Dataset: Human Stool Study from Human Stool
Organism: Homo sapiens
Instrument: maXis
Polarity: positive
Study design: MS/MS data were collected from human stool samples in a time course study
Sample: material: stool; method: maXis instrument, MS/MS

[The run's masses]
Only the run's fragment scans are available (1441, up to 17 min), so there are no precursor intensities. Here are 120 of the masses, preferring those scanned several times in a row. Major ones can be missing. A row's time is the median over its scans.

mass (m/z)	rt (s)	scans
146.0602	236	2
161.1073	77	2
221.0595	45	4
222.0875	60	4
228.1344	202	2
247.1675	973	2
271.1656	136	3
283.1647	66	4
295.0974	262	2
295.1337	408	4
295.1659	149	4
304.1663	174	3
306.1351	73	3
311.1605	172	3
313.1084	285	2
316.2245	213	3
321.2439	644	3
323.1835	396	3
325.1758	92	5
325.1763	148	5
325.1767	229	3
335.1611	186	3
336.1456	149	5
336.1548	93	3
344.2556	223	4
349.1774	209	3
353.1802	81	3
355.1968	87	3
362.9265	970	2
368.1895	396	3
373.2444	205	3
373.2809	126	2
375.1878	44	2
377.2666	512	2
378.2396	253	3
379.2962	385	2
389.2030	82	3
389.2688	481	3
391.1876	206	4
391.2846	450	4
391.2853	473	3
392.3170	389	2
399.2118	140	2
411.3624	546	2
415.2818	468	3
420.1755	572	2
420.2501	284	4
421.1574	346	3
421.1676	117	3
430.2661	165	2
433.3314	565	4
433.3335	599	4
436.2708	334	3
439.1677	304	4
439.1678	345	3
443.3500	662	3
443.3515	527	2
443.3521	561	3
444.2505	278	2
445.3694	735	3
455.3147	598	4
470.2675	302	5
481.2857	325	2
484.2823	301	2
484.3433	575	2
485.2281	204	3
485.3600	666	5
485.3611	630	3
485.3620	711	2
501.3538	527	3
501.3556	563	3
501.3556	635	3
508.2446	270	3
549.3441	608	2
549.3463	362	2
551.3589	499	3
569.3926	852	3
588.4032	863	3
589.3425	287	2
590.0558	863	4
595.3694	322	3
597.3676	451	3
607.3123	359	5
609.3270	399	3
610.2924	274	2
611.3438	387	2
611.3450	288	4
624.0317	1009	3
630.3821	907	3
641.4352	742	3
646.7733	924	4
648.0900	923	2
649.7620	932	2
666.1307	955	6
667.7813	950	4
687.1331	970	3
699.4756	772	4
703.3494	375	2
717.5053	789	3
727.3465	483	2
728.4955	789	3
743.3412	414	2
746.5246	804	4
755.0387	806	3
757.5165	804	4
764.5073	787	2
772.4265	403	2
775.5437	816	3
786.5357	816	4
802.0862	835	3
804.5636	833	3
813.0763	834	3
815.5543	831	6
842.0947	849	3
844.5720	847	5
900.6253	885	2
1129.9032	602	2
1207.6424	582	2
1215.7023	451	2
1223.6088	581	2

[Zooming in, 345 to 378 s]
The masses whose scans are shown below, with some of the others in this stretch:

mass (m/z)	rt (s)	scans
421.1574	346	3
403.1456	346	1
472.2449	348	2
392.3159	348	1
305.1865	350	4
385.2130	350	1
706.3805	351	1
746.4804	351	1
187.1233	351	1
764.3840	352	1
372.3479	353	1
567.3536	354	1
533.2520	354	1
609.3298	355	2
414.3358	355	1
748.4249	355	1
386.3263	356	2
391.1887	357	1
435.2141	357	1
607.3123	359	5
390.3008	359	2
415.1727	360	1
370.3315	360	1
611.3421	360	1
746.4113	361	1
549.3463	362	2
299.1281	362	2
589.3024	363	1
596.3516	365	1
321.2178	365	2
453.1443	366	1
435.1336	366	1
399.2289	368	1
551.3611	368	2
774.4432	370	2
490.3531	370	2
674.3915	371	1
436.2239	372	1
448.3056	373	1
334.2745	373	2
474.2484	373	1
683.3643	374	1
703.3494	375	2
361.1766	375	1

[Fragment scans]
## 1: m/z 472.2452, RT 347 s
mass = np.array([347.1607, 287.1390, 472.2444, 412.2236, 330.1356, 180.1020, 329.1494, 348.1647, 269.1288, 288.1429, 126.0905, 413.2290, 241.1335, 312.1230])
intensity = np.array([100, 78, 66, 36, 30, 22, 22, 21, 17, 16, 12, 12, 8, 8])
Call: C25H34N3O6+; most likely C25H33N3O6 as [M+H]+. No structure assigned. Confidence 0.91. Likely class: Tetrapyrroles and derivatives.
Peak assignments: 126.0905 C7H12NO+ | 180.1020 C10H14NO2+ | 241.1335 C15H17N2O+ | 269.1288 C16H17N2O2+ | 287.1390 C16H19N2O3+ | 312.1230 C18H18NO4+ | 329.1494 C18H21N2O4+ | 330.1356 C18H20NO5+ | 347.1607 C18H23N2O5+ | 412.2236 C23H30N3O4+ loss of C2H4O2 | 472.2444 C25H34N3O6+ (precursor)

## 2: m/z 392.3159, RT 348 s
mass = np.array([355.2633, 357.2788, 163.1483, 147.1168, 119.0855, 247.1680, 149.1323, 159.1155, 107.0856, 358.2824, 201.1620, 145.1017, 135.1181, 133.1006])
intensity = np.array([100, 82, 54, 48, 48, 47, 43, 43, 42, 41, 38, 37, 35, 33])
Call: Best ion formula, uncertain: C24H42NO3+. A better scan would help confirm this. Confidence 0.74.
Peak assignments: 107.0856 C8H11+ | 119.0855 C9H11+ | 133.1006 C10H13+ | 145.1017 C11H13+ | 147.1168 C11H15+ | 149.1323 C11H17+ | 163.1483 C12H19+ | 247.1680 C16H23O2+ | 357.2788 C24H37O2+ loss of H2O + NH3

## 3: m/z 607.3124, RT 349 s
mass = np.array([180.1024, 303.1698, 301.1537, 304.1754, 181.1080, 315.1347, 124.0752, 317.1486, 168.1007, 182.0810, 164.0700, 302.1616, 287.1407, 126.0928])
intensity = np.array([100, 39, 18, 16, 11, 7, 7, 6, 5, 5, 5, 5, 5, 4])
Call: Best ion formula, uncertain: C33H43N4O7+. Confidence 0.77. Likely class: Tetrapyrroles and derivatives.
Peak assignments: 124.0752 C7H10NO+ | 164.0700 C9H10NO2+ | 180.1024 C10H14NO2+ | 182.0810 C9H12NO3+ | 287.1407 C16H19N2O3+ | 301.1537 C17H21N2O3+ | 302.1616 C14H24NO6+ | 303.1698 C17H23N2O3+ | 315.1347 C17H19N2O4+ | 317.1486 C17H21N2O4+

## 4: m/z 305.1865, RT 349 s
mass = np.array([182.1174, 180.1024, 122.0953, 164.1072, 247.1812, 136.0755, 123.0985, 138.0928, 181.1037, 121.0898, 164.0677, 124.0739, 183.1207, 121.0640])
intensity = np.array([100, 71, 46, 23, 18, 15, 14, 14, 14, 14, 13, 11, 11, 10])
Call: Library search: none. Formula candidates: C17H25N2O3+ 0.50. Top candidate: [M+H]+ of C17H24N2O3. If C17H25N2O3+: fragment formulas: 247.1812 C15H23N2O+, 182.1174 C10H16NO2+, 180.1024 C10H14NO2+, 164.1072 C10H14NO+, 136.0755 C8H10NO+, 122.0953 C8H12N+, 121.0640 C8H9O+.

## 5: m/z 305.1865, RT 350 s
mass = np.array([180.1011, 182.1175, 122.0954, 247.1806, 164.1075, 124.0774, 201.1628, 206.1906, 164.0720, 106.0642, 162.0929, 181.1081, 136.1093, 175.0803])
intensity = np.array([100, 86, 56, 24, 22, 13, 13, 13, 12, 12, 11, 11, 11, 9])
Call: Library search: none. Formula candidates: C17H25N2O3+ 0.56. Top candidate: [M+H]+ of C17H24N2O3. If C17H25N2O3+: assigned ions: 247.1806 C15H23N2O+, 206.1906 C14H24N+, 201.1628 C15H21+, 182.1175 C10H16NO2+, 180.1011 C10H14NO2+, 164.1075 C10H14NO+, 122.0954 C8H12N+, 106.0642 C7H8N+.

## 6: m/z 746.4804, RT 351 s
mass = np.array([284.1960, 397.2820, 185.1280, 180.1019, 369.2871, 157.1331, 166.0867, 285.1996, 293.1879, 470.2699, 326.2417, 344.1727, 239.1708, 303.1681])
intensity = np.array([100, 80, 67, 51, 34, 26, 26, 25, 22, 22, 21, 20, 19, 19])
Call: Best ion formula, uncertain: C38H64N7O8+. Confidence 0.67.
Peak assignments: 157.1331 C8H17N2O+ | 166.0867 C9H12NO2+ | 180.1019 C10H14NO2+ | 185.1280 C9H17N2O2+ | 239.1708 C8H23N4O4+ | 284.1960 C14H26N3O3+ | 369.2871 C19H37N4O3+ | 470.2699 C20H36N7O6+
Structure candidates for C38H63N7O8 [M+H]+, most likely first: CCC(C)C(NC(=O)C(CC(C)C)NC(=O)C(NC(=O)C(CC(C)C)NC(=O)C(C)N)C(C)C)C(=O)NC(C)C(=O)NC(Cc1ccccc1)C(=O)O, p=21% | none of these, p=79%

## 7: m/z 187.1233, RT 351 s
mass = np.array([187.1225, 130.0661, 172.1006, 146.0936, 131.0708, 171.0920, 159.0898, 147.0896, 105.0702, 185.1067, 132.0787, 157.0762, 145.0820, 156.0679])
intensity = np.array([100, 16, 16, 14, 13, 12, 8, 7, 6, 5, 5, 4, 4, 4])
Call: Best ion formula, uncertain: C12H15N2+. A better scan would help confirm this.

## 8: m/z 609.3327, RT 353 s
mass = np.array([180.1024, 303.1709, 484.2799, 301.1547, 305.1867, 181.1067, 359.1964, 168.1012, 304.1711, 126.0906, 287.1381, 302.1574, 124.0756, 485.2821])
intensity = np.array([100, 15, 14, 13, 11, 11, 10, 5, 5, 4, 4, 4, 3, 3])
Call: C33H45N4O7+; most likely C33H44N4O7 as [M+H]+. No structure assigned. Confidence 0.79. Likely class: Tetrapyrroles and derivatives.
Peak assignments: 168.1012 C9H14NO2+ | 180.1024 C10H14NO2+ | 301.1547 C17H21N2O3+ | 303.1709 C17H23N2O3+ | 304.1711 C21H22NO+ | 305.1867 C17H25N2O3+ | 359.1964 C20H27N2O4+ | 484.2799 C27H38N3O5+

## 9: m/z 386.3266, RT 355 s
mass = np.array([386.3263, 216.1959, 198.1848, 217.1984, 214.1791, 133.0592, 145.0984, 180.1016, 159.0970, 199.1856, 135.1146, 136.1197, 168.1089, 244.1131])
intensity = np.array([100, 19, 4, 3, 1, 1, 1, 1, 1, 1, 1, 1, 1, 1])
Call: Best ion formula, uncertain: C22H44NO4+. A better scan would help confirm this. Confidence 0.76.
Peak assignments: 180.1016 C10H14NO2+ | 198.1848 C12H24NO+ | 214.1791 C12H24NO2+ | 216.1959 C12H26NO2+ | 386.3263 C22H44NO4+ (precursor)

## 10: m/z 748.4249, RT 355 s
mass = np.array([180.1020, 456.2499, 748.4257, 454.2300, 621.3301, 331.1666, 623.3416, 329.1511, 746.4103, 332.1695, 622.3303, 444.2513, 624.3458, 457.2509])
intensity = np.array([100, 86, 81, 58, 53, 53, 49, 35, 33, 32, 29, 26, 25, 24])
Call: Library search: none. Formula candidates: C38H63NNaO12+ 0.09.

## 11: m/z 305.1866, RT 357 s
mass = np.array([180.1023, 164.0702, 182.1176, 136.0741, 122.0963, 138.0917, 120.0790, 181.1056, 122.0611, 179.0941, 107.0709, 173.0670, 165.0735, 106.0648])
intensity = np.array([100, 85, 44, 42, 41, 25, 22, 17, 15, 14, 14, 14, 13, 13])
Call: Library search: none. Formula candidates: C17H25N2O3+ 0.47. Small ions: 122.0963 C8H12N+, 122.0611 C7H8NO+, 107.0709 C4H11O3+, 106.0648 C7H8N+.

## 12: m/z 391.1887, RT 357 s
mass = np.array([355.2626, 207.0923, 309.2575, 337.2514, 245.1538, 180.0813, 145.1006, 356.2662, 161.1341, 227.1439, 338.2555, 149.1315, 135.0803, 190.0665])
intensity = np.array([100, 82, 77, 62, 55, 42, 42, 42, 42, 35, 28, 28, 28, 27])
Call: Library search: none. No formula scored well. Small ions: 145.1006 C11H13+.

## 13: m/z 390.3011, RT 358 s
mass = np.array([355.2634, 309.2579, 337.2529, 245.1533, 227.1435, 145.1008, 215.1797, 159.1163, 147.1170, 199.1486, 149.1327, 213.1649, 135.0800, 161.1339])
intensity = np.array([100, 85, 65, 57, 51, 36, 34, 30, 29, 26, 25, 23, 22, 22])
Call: Composition C24H40NO3+; not identified further. Confidence 0.98. Likely class: Steroids and steroid derivatives.
Peak assignments: 135.0800 C9H11O+ | 145.1008 C11H13+ | 147.1170 C11H15+ | 149.1327 C11H17+ | 159.1163 C12H15+ | 199.1486 C15H19+ | 213.1649 C16H21+ | 215.1797 C16H23+ | 245.1533 C16H21O2+ | 309.2579 C23H33+ | 337.2529 C24H33O+ loss of 2 H2O + NH3 | 355.2634 C24H35O2+ loss of H2O + NH3

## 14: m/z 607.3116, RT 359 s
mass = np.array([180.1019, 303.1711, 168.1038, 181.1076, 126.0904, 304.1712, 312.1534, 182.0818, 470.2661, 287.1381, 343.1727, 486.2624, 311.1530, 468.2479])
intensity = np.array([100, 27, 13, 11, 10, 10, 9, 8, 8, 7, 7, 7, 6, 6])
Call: C33H43N4O7+; most likely C33H42N4O7 as [M+H]+. No structure assigned. Confidence 0.83. Likely class: Tetrapyrroles and derivatives. A better scan would help confirm this.
Peak assignments: 126.0904 C7H12NO+ | 180.1019 C10H14NO2+ | 182.0818 C9H12NO3+ | 287.1381 C16H19N2O3+ | 303.1711 C17H23N2O3+ | 304.1712 C21H22NO+ | 311.1530 C22H19N2+ | 312.1534 C14H22N3O5+ | 468.2479 C26H34N3O5+

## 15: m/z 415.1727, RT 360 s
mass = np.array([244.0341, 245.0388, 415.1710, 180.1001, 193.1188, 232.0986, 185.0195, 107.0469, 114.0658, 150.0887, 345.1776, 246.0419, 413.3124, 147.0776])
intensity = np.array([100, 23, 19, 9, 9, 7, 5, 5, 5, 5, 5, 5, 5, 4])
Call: Best ion formula, uncertain: C21H28NaO7+. Confidence 0.79.
Peak assignments: 107.0469 C5H8NaO+ | 147.0776 C8H12NaO+ | 193.1188 C10H18NaO2+ | 244.0341 C11H9NaO5+• | 415.1710 C21H28NaO7+ (precursor)

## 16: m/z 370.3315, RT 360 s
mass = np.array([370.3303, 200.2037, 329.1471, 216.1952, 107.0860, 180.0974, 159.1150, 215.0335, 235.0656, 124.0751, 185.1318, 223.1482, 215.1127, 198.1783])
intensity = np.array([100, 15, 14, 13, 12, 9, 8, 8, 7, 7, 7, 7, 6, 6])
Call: Best ion formula, uncertain: C22H44NO3+. A better scan would help confirm this.

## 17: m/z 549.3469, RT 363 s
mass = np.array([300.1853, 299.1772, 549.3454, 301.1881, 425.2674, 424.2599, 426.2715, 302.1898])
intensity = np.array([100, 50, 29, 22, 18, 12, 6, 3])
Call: Best ion formula, uncertain: C32H45N4O4+. A better scan would help confirm this. Confidence 0.50.
Peak assignments: 299.1772 C18H23N2O2+ | 424.2599 C25H34N3O3+ | 425.2674 C27H37O4+ | 549.3454 C32H45N4O4+ (precursor)

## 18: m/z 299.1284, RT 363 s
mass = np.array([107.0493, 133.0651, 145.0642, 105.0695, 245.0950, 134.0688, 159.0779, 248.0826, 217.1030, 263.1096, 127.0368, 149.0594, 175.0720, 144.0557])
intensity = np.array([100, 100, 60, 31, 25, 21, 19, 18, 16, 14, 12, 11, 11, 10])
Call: Composition C18H19O4+; not identified further. Confidence 1.00.
Peak assignments: 105.0695 C8H9+ | 107.0493 C7H7O+ | 133.0651 C9H9O+ | 145.0642 C10H9O+ | 149.0594 C9H9O2+ | 245.0950 C18H13O+ loss of 3 H2O | 248.0826 C17H12O2+•
Structure candidates for C18H18O4 [M+H]+, most likely first: Enterolactone, O=C1OCC(Cc2cccc(O)c2)C1Cc1cccc(O)c1, p=23% | 3,4-bis[(4-hydroxyphenyl)methyl]oxolan-2-one, O=C1OCC(Cc2ccc(O)cc2)C1Cc1ccc(O)cc1, p=5% | none of these, p=72%

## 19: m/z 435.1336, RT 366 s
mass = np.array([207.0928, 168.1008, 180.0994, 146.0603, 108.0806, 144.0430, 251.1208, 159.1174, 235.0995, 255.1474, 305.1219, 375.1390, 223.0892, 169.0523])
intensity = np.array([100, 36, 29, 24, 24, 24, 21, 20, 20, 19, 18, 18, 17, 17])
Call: Best ion formula, uncertain: C22H20ClN6O2+.

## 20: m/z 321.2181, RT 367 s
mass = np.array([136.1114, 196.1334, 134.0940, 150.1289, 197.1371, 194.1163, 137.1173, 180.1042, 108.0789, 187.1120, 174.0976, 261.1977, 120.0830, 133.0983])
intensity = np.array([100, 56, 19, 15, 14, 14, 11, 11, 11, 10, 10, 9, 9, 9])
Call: Best ion formula, uncertain: C18H29N2O3+. A better scan would help confirm this. Confidence 0.79.
Peak assignments: 133.0983 C5H13N2O2+ | 136.1114 C9H14N+ | 187.1120 C13H15O+ | 194.1163 C11H16NO2+ | 196.1334 C11H18NO2+ | 261.1977 C16H25N2O+ loss of C2H4O2

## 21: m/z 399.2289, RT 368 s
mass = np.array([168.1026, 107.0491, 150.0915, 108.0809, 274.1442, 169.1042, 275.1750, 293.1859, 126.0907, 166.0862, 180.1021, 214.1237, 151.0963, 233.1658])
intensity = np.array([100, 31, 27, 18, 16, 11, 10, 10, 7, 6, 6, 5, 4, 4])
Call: C23H31N2O4+; most likely C23H30N2O4 as [M+H]+. No structure assigned. Confidence 0.83.
Peak assignments: 107.0491 C7H7O+ | 108.0809 C7H10N+ | 126.0907 C7H12NO+ | 150.0915 C9H12NO+ | 166.0862 C9H12NO2+ | 168.1026 C9H14NO2+ | 180.1021 C10H14NO2+ | 214.1237 C14H16NO+ | 233.1658 C14H21N2O+ | 274.1442 C16H20NO3+ | 275.1750 C16H23N2O2+ | 293.1859 C16H25N2O3+

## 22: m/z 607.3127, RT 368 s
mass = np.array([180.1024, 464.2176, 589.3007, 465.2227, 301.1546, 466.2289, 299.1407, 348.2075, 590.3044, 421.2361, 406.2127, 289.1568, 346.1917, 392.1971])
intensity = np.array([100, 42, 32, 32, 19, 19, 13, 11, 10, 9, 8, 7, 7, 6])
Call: C33H43N4O7+; most likely C33H42N4O7 as [M+H]+. No structure assigned. Confidence 0.91. Likely class: Tetrapyrroles and derivatives.
Peak assignments: 180.1024 C10H14NO2+ | 299.1407 C17H19N2O3+ | 301.1546 C17H21N2O3+ | 346.1917 C22H24N3O+ | 348.2075 C22H26N3O+ | 392.1971 C23H26N3O3+ | 406.2127 C24H28N3O3+ | 464.2176 C26H30N3O5+ | 465.2227 C26H31N3O5+• | 589.3007 C33H41N4O6+ loss of H2O

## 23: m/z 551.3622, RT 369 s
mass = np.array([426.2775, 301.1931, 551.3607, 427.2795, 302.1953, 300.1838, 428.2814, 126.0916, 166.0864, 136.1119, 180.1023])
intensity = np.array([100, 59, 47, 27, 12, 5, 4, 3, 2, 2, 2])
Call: Best ion formula, uncertain: C32H47N4O4+. Confidence 0.50.

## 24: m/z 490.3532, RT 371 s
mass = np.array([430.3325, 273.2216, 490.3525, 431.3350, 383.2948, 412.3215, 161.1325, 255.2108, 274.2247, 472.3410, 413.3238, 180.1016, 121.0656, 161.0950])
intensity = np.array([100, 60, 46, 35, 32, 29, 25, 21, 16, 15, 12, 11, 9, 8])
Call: C29H48NO5+; most likely C29H47NO5 as [M+H]+. No structure assigned. Confidence 0.94. Likely class: Steroids and steroid derivatives.
Peak assignments: 121.0656 C8H9O+ | 161.0950 C11H13O+ | 161.1325 C12H17+ | 180.1016 C10H14NO2+ | 255.2108 C19H27+ | 273.2216 C19H29O+ | 383.2948 C26H39O2+ | 412.3215 C27H42NO2+ loss of C2H6O3 | 430.3325 C27H44NO3+ loss of C2H4O2 | 472.3410 C29H46NO4+ loss of H2O | 490.3525 C29H48NO5+ (precursor)
Structure candidates for C29H47NO5 [M+H]+, most likely first: CC(=O)OC1CC(CO)CNC12OC1CC3C4CCC5CC(O)CCC5(C)C4CCC3(C)C1C2C (in silico), p=15% | CC(=O)OC1CCC2(C)C(CCC3C2CCC2(C)C3CC3OC4(NCC(CO)CC4O)C(C)C32)C1 (in silico), p=3% | none of these, p=82%

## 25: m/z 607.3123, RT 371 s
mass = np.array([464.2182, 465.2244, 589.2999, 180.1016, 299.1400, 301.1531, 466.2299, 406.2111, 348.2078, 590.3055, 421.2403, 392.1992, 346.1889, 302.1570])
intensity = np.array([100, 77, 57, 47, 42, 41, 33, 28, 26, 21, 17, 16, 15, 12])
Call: C33H43N4O7+; most likely C33H42N4O7 as [M+H]+. No structure assigned. Confidence 0.91. Likely class: Tetrapyrroles and derivatives.
Peak assignments: 180.1016 C10H14NO2+ | 299.1400 C17H19N2O3+ | 301.1531 C17H21N2O3+ | 346.1889 C19H26N2O4+• | 348.2078 C22H26N3O+ | 392.1992 C23H26N3O3+ | 406.2111 C24H28N3O3+ | 464.2182 C26H30N3O5+ | 465.2244 C28H33O6+ | 589.2999 C33H41N4O6+ loss of H2O

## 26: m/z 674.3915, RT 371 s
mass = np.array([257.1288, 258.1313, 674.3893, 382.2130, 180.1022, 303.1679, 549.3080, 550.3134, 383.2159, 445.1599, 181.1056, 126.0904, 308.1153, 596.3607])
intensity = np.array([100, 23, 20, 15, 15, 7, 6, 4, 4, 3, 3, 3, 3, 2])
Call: C38H52N5O6+; most likely C38H51N5O6 as [M+H]+. No structure assigned. Confidence 0.70.
Peak assignments: 180.1022 C10H14NO2+ | 257.1288 C15H17N2O2+ | 382.2130 C22H28N3O3+ | 550.3134 C33H44NO6+ | 674.3893 C38H52N5O6+ (precursor)

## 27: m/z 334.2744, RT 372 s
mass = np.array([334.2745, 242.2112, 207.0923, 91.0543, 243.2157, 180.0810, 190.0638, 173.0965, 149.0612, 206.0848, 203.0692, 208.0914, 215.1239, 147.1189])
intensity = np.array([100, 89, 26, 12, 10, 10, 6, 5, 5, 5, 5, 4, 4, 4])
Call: C21H36NO2+; most likely C21H35NO2 as [M+H]+. No structure assigned. Confidence 0.76.
Peak assignments: 91.0543 C7H7+ | 173.0965 C12H13O+ | 242.2112 C14H28NO2+ loss of C7H8 | 334.2745 C21H36NO2+ (precursor)

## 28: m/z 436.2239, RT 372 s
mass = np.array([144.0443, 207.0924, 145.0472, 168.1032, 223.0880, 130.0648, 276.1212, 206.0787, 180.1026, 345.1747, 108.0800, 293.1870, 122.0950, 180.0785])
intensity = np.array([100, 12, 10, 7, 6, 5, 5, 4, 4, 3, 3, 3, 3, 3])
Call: C25H30N3O4+; most likely C25H29N3O4 as [M+H]+. No structure assigned. Confidence 0.85.
Peak assignments: 130.0648 C9H8N+ | 144.0443 C9H6NO+ | 180.1026 C10H14NO2+ | 207.0924 C14H11N2+ | 223.0880 C14H11N2O+ | 276.1212 C15H18NO4+

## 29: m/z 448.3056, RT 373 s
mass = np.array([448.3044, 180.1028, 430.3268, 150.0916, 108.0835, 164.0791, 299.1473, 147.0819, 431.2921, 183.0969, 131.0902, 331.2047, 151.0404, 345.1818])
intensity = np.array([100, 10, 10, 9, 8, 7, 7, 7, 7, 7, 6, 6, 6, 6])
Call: Best ion formula, uncertain: C26H42NO5+.

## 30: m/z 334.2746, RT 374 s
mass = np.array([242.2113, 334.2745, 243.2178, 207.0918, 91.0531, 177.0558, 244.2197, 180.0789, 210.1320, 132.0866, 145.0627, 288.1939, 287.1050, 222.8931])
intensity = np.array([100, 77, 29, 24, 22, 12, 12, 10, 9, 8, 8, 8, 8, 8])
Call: C21H36NO2+; most likely C21H35NO2 as [M+H]+. No structure assigned. Confidence 0.80.
Peak assignments: 91.0531 C7H7+ | 242.2113 C14H28NO2+ loss of C7H8 | 334.2745 C21H36NO2+ (precursor)

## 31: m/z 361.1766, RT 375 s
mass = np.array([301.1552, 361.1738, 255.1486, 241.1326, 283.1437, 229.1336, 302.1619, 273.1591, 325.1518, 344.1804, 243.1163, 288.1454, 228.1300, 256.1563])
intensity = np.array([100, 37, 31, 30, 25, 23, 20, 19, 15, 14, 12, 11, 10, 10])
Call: C19H25N2O5+; most likely C19H24N2O5 as [M+H]+. No structure assigned. Confidence 0.77.
Peak assignments: 229.1336 C14H17N2O+ | 241.1326 C15H17N2O+ | 255.1486 C16H19N2O+ | 256.1563 C16H20N2O+• | 273.1591 C16H21N2O2+ loss of C3H4O3 | 283.1437 C17H19N2O2+ loss of C2H6O3 | 288.1454 C16H20N2O3+• | 301.1552 C17H21N2O3+ loss of C2H4O2 | 302.1619 C17H22N2O3+• | 361.1738 C19H25N2O5+ (precursor)

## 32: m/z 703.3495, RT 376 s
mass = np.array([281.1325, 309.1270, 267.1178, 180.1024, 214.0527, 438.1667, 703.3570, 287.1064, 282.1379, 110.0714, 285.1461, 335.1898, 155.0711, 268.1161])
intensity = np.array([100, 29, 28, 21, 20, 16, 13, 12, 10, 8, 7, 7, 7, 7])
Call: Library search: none. No formula scored well. Small ions: 155.0711 C8H11O3+.

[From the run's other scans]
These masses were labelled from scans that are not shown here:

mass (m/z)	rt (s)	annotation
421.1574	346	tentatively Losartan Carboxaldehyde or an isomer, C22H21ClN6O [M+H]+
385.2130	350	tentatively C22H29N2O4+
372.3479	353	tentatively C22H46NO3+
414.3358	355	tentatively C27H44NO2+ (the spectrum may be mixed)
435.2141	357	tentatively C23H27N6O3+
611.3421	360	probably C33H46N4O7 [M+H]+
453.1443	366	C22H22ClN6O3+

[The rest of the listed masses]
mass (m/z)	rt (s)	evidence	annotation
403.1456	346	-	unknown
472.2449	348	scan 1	probably C25H33N3O6 [M+H]+
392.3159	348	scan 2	tentatively C24H42NO3+
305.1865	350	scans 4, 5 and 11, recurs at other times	unknown (perhaps background, or a peak's tail)
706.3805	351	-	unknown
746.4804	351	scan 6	tentatively C38H64N7O8+
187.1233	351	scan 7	tentatively C12H15N2+
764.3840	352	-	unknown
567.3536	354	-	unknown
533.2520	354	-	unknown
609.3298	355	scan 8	probably C33H44N4O7 [M+H]+
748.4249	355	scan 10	unknown
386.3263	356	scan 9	tentatively C22H44NO4+
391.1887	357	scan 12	unknown
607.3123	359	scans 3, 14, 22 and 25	probably C33H42N4O7 [M+H]+
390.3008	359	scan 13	C24H40NO3+
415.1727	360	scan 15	tentatively C21H28NaO7+
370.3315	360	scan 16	tentatively C22H44NO3+
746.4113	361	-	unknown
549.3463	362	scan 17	tentatively C32H45N4O4+
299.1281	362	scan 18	C18H19O4+
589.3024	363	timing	probably [M+H-H2O]+ of the molecule that gives 607.3123 (C33H42N4O7)
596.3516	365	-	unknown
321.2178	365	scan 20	tentatively C18H29N2O3+
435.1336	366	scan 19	tentatively C22H20ClN6O2+
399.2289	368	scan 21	probably C23H30N2O4 [M+H]+
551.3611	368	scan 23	tentatively C32H47N4O4+
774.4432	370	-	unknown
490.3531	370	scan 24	probably C29H47NO5 [M+H]+
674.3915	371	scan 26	probably C38H51N5O6 [M+H]+
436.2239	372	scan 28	probably C25H29N3O4 [M+H]+
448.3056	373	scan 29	tentatively C26H42NO5+
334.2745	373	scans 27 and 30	probably C21H35NO2 [M+H]+
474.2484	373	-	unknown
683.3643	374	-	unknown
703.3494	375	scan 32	unknown
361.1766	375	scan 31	probably C19H24N2O5 [M+H]+

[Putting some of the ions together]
- At 359 s, 2 masses probably come from one molecule, C33H42N4O7: 607.3123 [M+H]+ and 589.3024 [M+H-H2O]+.